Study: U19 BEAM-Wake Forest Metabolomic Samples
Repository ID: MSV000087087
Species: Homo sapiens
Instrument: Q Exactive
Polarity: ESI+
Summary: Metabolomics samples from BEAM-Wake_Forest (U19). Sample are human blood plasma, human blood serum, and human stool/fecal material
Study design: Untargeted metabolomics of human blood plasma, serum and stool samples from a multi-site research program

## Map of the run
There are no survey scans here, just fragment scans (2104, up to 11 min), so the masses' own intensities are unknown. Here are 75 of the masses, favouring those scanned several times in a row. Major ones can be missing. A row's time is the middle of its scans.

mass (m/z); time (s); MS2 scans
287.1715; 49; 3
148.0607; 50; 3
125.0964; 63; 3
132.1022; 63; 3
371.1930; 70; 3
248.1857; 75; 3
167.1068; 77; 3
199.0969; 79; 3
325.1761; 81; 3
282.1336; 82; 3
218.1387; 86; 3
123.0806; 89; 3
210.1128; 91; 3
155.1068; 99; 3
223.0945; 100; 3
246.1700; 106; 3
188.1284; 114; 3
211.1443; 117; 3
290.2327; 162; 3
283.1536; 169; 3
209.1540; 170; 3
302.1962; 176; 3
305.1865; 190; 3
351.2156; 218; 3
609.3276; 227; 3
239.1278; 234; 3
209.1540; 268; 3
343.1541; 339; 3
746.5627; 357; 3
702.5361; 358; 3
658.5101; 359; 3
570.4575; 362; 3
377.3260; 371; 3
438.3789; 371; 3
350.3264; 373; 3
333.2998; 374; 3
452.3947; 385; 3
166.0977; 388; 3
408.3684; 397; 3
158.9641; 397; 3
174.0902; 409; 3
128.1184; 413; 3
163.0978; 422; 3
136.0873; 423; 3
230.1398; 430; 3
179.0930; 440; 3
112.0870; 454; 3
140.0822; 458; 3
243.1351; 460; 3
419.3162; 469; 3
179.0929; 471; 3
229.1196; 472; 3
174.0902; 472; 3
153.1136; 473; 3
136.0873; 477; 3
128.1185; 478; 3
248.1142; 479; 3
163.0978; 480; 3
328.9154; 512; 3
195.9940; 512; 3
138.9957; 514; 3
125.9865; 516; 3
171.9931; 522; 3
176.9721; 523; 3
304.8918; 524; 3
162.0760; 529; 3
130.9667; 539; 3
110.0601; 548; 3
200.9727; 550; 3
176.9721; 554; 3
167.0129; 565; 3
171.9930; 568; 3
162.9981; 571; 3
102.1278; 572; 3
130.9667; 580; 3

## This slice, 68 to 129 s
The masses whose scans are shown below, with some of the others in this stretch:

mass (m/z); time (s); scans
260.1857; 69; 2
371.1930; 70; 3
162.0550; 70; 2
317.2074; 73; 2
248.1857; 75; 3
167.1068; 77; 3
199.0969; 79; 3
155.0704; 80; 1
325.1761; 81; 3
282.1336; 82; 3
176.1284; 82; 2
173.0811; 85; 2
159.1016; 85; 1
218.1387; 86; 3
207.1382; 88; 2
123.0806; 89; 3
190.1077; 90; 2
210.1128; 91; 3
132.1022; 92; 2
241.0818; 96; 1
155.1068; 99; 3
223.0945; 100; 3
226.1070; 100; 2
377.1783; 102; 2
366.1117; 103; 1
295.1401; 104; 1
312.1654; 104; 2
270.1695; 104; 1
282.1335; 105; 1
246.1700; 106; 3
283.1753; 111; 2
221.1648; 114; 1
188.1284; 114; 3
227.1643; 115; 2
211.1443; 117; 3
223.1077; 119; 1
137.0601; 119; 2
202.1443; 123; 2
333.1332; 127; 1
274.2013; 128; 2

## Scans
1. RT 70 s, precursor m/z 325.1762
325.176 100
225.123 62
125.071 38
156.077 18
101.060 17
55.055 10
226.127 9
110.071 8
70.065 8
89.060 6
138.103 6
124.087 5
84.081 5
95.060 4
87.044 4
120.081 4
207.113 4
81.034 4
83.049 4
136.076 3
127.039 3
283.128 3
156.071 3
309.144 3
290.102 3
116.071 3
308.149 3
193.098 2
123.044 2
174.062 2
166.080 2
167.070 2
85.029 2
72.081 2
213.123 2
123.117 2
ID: Ion C16H25N2O5+, likely [M+H]+ of C16H24N2O5; structure open. This scan alone may not settle the call.
Peak formulas, by exact mass: 55.055 = C4H7+; 70.065 = C4H8N+; 81.034 = C5H5O+; 83.049 = C5H7O+; 84.081 = C5H10N+; 87.044 = C4H7O2+; 89.060 = C4H9O2+; 95.060 = C5H7N2+; 101.060 = C5H9O2+; 116.071 = C5H10NO2+; 120.081 = C8H10N+; 125.071 = C6H9N2O+; 127.039 = C6H7O3+; 136.076 = C8H10NO+; 207.113 = C11H15N2O2+; 225.123 = C11H17N2O3+; 308.149 = C16H22NO5+; 309.144 = C15H21N2O5+; 325.176 = C16H25N2O5+ precursor

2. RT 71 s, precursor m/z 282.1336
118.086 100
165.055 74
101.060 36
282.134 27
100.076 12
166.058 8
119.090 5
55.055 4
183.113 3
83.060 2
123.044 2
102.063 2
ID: Best ion formula, uncertain: C14H20NO5+.
Peak formulas, by exact mass: 100.076 = C5H10NO+; 101.060 = C5H9O2+; 118.086 = C5H12NO2+; 165.055 = C9H9O3+; 282.134 = C14H20NO5+ precursor

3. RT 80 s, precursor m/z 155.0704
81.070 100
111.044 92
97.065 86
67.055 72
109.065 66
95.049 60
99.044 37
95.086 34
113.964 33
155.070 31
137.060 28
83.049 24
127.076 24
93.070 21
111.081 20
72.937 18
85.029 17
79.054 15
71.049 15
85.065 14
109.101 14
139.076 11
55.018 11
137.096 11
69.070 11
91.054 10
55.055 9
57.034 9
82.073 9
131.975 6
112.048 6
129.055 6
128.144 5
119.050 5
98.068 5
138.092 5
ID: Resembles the [M+H]+ spectrum of 2-(hydroxymethyl)benzoic acid (O=C(O)c1ccccc1CO, m/z 153.0546); the precursor differs by +H2. (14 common, 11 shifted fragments) Formula C8H10O3, [M+H]+. The scaffold is a hypothesis.
Peak formulas, by exact mass: 55.018 = C3H3O+; 55.055 = C4H7+; 57.034 = C3H5O+; 67.055 = C5H7+; 69.070 = C5H9+; 71.049 = C4H7O+; 79.054 = C6H7+; 81.070 = C6H9+; 83.049 = C5H7O+; 85.029 = C4H5O2+; 85.065 = C5H9O+; 91.054 = C7H7+; 93.070 = C7H9+; 95.049 = C6H7O+; 97.065 = C6H9O+; 99.044 = C5H7O2+; 109.065 = C7H9O+; 111.044 = C6H7O2+; 111.081 = C7H11O+; 127.076 = C7H11O2+; 137.060 = C8H9O2+; 155.070 = C8H11O3+ precursor

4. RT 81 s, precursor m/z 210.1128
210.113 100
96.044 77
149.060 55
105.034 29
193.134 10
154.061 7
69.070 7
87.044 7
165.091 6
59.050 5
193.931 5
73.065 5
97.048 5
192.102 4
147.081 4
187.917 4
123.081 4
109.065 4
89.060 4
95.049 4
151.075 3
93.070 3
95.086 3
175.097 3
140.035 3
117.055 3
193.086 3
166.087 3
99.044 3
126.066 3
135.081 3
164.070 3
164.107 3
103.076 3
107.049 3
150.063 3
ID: Ion formula C11H16NO3+; adduct and structure open.
Peak formulas, by exact mass: 59.050 = C3H7O+; 69.070 = C5H9+; 73.065 = C4H9O+; 87.044 = C4H7O2+; 93.070 = C7H9+; 95.049 = C6H7O+; 96.044 = C5H6NO+; 105.034 = C7H5O+; 109.065 = C7H9O+; 123.081 = C8H11O+; 147.081 = C10H11O+; 149.060 = C9H9O2+; 151.075 = C9H11O2+; 165.091 = C10H13O2+; 192.102 = C11H14NO2+; 210.113 = C11H16NO3+ precursor
Possible structures for C11H15NO3 [M+H]+ (probability): N,N-bis(2-hydroxyethyl)benzamide, O=C(c1ccccc1)N(CCO)CCO 0.22; something else 0.78

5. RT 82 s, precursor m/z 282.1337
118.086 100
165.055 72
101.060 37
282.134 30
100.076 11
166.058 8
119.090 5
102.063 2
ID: Best ion formula, uncertain: C14H20NO5+.
Peak formulas, by exact mass: 100.076 = C5H10NO+; 101.060 = C5H9O2+; 118.086 = C5H12NO2+; 165.055 = C9H9O3+; 282.134 = C14H20NO5+ precursor

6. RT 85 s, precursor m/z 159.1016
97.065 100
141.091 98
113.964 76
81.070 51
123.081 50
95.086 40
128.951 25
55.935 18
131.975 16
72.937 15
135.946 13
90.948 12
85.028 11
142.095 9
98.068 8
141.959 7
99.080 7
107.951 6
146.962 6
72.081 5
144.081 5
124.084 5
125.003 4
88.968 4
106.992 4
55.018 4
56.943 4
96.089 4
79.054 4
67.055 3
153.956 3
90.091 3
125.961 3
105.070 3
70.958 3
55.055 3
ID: Ion C8H15O3+, likely [M+H]+ of C8H14O3; structure open.
Peak formulas, by exact mass: 81.070 = C6H9+; 85.028 = C4H5O2+; 95.086 = C7H11+; 97.065 = C6H9O+; 99.080 = C6H11O+; 123.081 = C8H11O+; 141.091 = C8H13O2+
Possible structures for C8H14O3 [M+H]+ (probability): 3-(oxan-2-yl)propanoic acid, O=C(O)CCC1CCCCO1 0.10; something else 0.90

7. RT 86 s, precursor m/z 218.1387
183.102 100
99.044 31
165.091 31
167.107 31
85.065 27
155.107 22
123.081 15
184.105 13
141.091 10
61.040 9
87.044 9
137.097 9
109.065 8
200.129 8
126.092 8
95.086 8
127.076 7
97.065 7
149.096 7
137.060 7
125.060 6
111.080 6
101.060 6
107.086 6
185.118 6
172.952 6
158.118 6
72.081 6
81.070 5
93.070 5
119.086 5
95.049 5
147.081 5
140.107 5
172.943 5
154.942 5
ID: Ion formula C10H20NO4+; adduct and structure open.
Peak formulas, by exact mass: 81.070 = C6H9+; 85.065 = C5H9O+; 87.044 = C4H7O2+; 93.070 = C7H9+; 95.049 = C6H7O+; 95.086 = C7H11+; 97.065 = C6H9O+; 99.044 = C5H7O2+; 101.060 = C5H9O2+; 107.086 = C8H11+; 109.065 = C7H9O+; 111.080 = C7H11O+; 119.086 = C9H11+; 123.081 = C8H11O+; 125.060 = C7H9O2+; 127.076 = C7H11O2+; 137.060 = C8H9O2+; 137.097 = C9H13O+; 141.091 = C8H13O2+; 147.081 = C10H11O+; 155.107 = C9H15O2+; 158.118 = C8H16NO2+; 165.091 = C10H13O2+; 183.102 = C10H15O3+; 200.129 = C10H18NO3+

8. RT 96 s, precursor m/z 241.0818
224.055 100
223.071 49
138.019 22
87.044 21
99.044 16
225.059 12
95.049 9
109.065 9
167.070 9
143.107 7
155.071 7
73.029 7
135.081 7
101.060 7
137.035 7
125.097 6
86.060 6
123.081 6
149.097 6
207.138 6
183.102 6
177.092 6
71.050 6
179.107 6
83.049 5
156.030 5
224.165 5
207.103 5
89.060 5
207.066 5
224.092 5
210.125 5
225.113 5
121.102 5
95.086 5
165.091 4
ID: Ion formula C10H13N2O5+; adduct and structure open.
Peak formulas, by exact mass: 71.050 = C4H7O+; 73.029 = C3H5O2+; 83.049 = C5H7O+; 86.060 = C4H8NO+; 87.044 = C4H7O2+; 89.060 = C4H9O2+; 95.049 = C6H7O+; 95.086 = C7H11+; 99.044 = C5H7O2+; 101.060 = C5H9O2+; 109.065 = C7H9O+; 121.102 = C9H13+; 123.081 = C8H11O+; 125.097 = C8H13O+; 135.081 = C9H11O+; 137.035 = C6H5N2O2+; 138.019 = C6H4NO3+; 155.071 = C8H11O3+; 156.030 = C6H6NO4+; 167.070 = C9H11O3+; 223.071 = C10H11N2O4+; 224.055 = C10H10NO5+

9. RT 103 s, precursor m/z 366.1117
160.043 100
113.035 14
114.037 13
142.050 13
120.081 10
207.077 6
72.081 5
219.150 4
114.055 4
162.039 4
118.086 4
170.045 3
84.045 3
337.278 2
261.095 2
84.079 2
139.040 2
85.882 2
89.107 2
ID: Ion C16H20N3O5S+, likely [M+H]+ of C16H19N3O5S; structure open. Class: Peptidomimetics.
Peak formulas, by exact mass: 72.081 = C4H10N+; 113.035 = C4H5N2O2+; 114.037 = C5H8NS+; 114.055 = C5H8NO2+; 120.081 = C8H10N+; 142.050 = C6H8NO3+; 160.043 = C6H10NO2S+; 207.077 = C10H11N2O3+; 219.150 = C13H19N2O+
Possible structures for C16H19N3O5S [M+H]+ (probability): amoxicillin diketopiperazine, CC1(C)SC(C2NC(=O)C(c3ccc(O)cc3)NC2=O)NC1C(=O)O 0.18; something else 0.82

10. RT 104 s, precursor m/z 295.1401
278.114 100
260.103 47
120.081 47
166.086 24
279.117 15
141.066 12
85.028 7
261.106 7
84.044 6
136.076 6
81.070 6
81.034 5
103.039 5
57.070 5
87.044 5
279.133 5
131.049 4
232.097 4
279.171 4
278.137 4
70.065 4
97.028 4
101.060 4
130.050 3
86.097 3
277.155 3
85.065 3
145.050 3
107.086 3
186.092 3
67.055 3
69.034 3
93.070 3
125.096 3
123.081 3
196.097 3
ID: Ion C13H19N4O4+; neutral C13H18N4O4, RDBE 7; structure open.
Peak formulas, by exact mass: 57.070 = C4H9+; 81.034 = C5H5O+; 81.070 = C6H9+; 84.044 = C4H6NO+; 85.028 = C4H5O2+; 87.044 = C4H7O2+; 103.039 = C4H7O3+; 120.081 = C8H10N+; 131.049 = C9H7O+; 136.076 = C8H10NO+; 141.066 = C6H9N2O2+; 166.086 = C9H12NO2+; 260.103 = C13H14N3O3+; 278.114 = C13H16N3O4+

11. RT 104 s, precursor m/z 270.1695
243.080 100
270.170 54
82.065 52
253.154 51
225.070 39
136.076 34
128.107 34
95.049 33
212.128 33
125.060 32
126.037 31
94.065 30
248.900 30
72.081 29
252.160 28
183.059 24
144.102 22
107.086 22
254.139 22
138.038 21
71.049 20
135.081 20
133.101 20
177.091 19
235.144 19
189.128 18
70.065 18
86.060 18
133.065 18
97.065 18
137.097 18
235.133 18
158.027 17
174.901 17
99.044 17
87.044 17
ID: Neutral losses: H2O to 252.160, H2O + NH3 to 235.133. By mass alone: 144.102 C7H14NO2+, 137.097 C9H13O+, 136.076 C8H10NO+, 135.081 C9H11O+, 133.101 C10H13+, 128.107 C7H14NO+, 125.060 C7H9O2+, 107.086 C8H11+, 99.044 C5H7O2+, 97.065 C6H9O+, 95.049 C6H7O+, 94.065 C6H8N+, 87.044 C4H7O2+, 86.060 C4H8NO+, 82.065 C5H8N+, 72.081 C4H10N+, 71.049 C4H7O+, 70.065 C4H8N+. Commonly read as 136.076 (tyrosine immonium), 70.065 (proline immonium), though other structures fit.

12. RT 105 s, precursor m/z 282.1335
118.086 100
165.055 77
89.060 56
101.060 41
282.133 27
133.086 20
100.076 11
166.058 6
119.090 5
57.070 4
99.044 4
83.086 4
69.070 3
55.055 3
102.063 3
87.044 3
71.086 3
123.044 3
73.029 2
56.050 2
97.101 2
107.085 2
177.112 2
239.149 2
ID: Ion C14H20NO5+, likely [M+H]+ of C14H19NO5; structure open.
Peak formulas, by exact mass: 57.070 = C4H9+; 89.060 = C4H9O2+; 100.076 = C5H10NO+; 101.060 = C5H9O2+; 118.086 = C5H12NO2+; 133.086 = C6H13O3+; 165.055 = C9H9O3+; 282.133 = C14H20NO5+ precursor

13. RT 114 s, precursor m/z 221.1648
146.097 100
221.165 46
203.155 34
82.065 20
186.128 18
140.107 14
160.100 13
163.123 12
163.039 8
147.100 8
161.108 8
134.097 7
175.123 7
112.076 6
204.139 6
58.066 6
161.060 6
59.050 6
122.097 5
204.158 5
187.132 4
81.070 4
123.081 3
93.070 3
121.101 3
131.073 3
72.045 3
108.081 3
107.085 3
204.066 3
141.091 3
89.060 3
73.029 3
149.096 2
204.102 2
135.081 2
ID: Ion C13H21N2O+, likely [M+H]+ of C13H20N2O; structure open.
Peak formulas, by exact mass: 58.066 = C3H8N+; 59.050 = C3H7O+; 82.065 = C5H8N+; 112.076 = C6H10NO+; 122.097 = C8H12N+; 134.097 = C9H12N+; 140.107 = C8H14NO+; 146.097 = C10H12N+; 160.100 = C10H12N2+•; 161.108 = C10H13N2+; 163.123 = C10H15N2+; 175.123 = C11H15N2+; 186.128 = C13H16N+; 203.155 = C13H19N2+; 204.139 = C13H18NO+; 221.165 = C13H21N2O+ precursor

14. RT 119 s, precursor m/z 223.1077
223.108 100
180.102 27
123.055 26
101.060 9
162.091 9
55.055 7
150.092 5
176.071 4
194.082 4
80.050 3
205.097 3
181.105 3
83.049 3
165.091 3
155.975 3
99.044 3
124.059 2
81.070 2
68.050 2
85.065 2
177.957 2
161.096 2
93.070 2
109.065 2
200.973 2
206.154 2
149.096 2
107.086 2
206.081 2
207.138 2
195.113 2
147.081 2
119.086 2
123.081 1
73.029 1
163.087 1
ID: Ion formula C11H15N2O3+; adduct and structure open.
Peak formulas, by exact mass: 55.055 = C4H7+; 68.050 = C4H6N+; 73.029 = C3H5O2+; 80.050 = C5H6N+; 81.070 = C6H9+; 83.049 = C5H7O+; 85.065 = C5H9O+; 93.070 = C7H9+; 99.044 = C5H7O2+; 101.060 = C5H9O2+; 107.086 = C8H11+; 109.065 = C7H9O+; 119.086 = C9H11+; 123.055 = C6H7N2O+; 123.081 = C8H11O+; 147.081 = C10H11O+; 149.096 = C10H13O+; 150.092 = C9H12NO+; 162.091 = C10H12NO+; 163.087 = C9H11N2O+; 165.091 = C10H13O2+; 176.071 = C10H10NO2+; 180.102 = C10H14NO2+; 194.082 = C10H12NO3+; 195.113 = C10H15N2O2+; 205.097 = C11H13N2O2+; 206.081 = C11H12NO3+; 223.108 = C11H15N2O3+ precursor

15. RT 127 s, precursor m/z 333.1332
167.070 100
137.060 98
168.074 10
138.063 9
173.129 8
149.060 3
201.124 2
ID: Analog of Epiafzelechin Trimethyl Ether (COc1ccc(C2Oc3cc(OC)cc(OC)c3CC2O)cc1); mass difference +15.9949, +O. 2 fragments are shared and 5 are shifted. Likely C18H20O6, observed as [M+H]+. The formula is firmer than the structure.
Peak formulas, by exact mass: 137.060 = C8H9O2+; 167.070 = C9H11O3+

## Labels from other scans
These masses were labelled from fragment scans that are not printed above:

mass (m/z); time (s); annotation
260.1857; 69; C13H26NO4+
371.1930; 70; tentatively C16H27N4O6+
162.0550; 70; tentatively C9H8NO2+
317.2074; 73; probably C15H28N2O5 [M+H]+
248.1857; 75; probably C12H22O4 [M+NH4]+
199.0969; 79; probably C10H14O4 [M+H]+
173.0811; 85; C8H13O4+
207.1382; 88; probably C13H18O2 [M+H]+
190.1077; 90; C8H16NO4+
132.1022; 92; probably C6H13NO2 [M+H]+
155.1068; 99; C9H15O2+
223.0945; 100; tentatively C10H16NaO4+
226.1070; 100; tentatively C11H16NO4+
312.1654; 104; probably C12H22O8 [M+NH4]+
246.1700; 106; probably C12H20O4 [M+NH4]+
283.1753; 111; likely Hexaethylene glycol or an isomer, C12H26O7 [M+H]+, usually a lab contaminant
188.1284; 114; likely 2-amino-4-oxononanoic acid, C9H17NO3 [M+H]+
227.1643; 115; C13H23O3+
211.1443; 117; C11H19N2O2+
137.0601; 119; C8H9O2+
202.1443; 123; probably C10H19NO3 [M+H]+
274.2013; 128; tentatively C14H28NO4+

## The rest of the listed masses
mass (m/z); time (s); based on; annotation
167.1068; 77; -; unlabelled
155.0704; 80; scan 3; probably C8H10O3 [M+H]+
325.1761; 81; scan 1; probably C16H24N2O5 [M+H]+
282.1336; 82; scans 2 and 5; tentatively C14H20NO5+
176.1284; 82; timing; probably [M+NH4]+ of the molecule that gives 159.1016 (C8H14O3)
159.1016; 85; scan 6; probably C8H14O3 [M+H]+
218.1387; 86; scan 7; C10H20NO4+
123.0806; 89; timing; probably [M+H-2H2O]+ of the molecule that gives 159.1016 (C8H14O3)
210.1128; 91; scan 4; C11H16NO3+
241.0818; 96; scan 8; C10H13N2O5+
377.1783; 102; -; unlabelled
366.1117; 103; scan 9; probably C16H19N3O5S [M+H]+
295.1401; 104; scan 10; C13H19N4O4+
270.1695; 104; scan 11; unlabelled
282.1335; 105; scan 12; probably C14H19NO5 [M+H]+
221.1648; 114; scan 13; probably C13H20N2O [M+H]+
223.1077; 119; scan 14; C11H15N2O3+
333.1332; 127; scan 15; probably C18H20O6 [M+H]+

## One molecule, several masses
- At 85 s, 3 masses probably come from one molecule, C8H14O3: 159.1016 [M+H]+, 176.1284 [M+NH4]+ and 123.0806 [M+H-2H2O]+.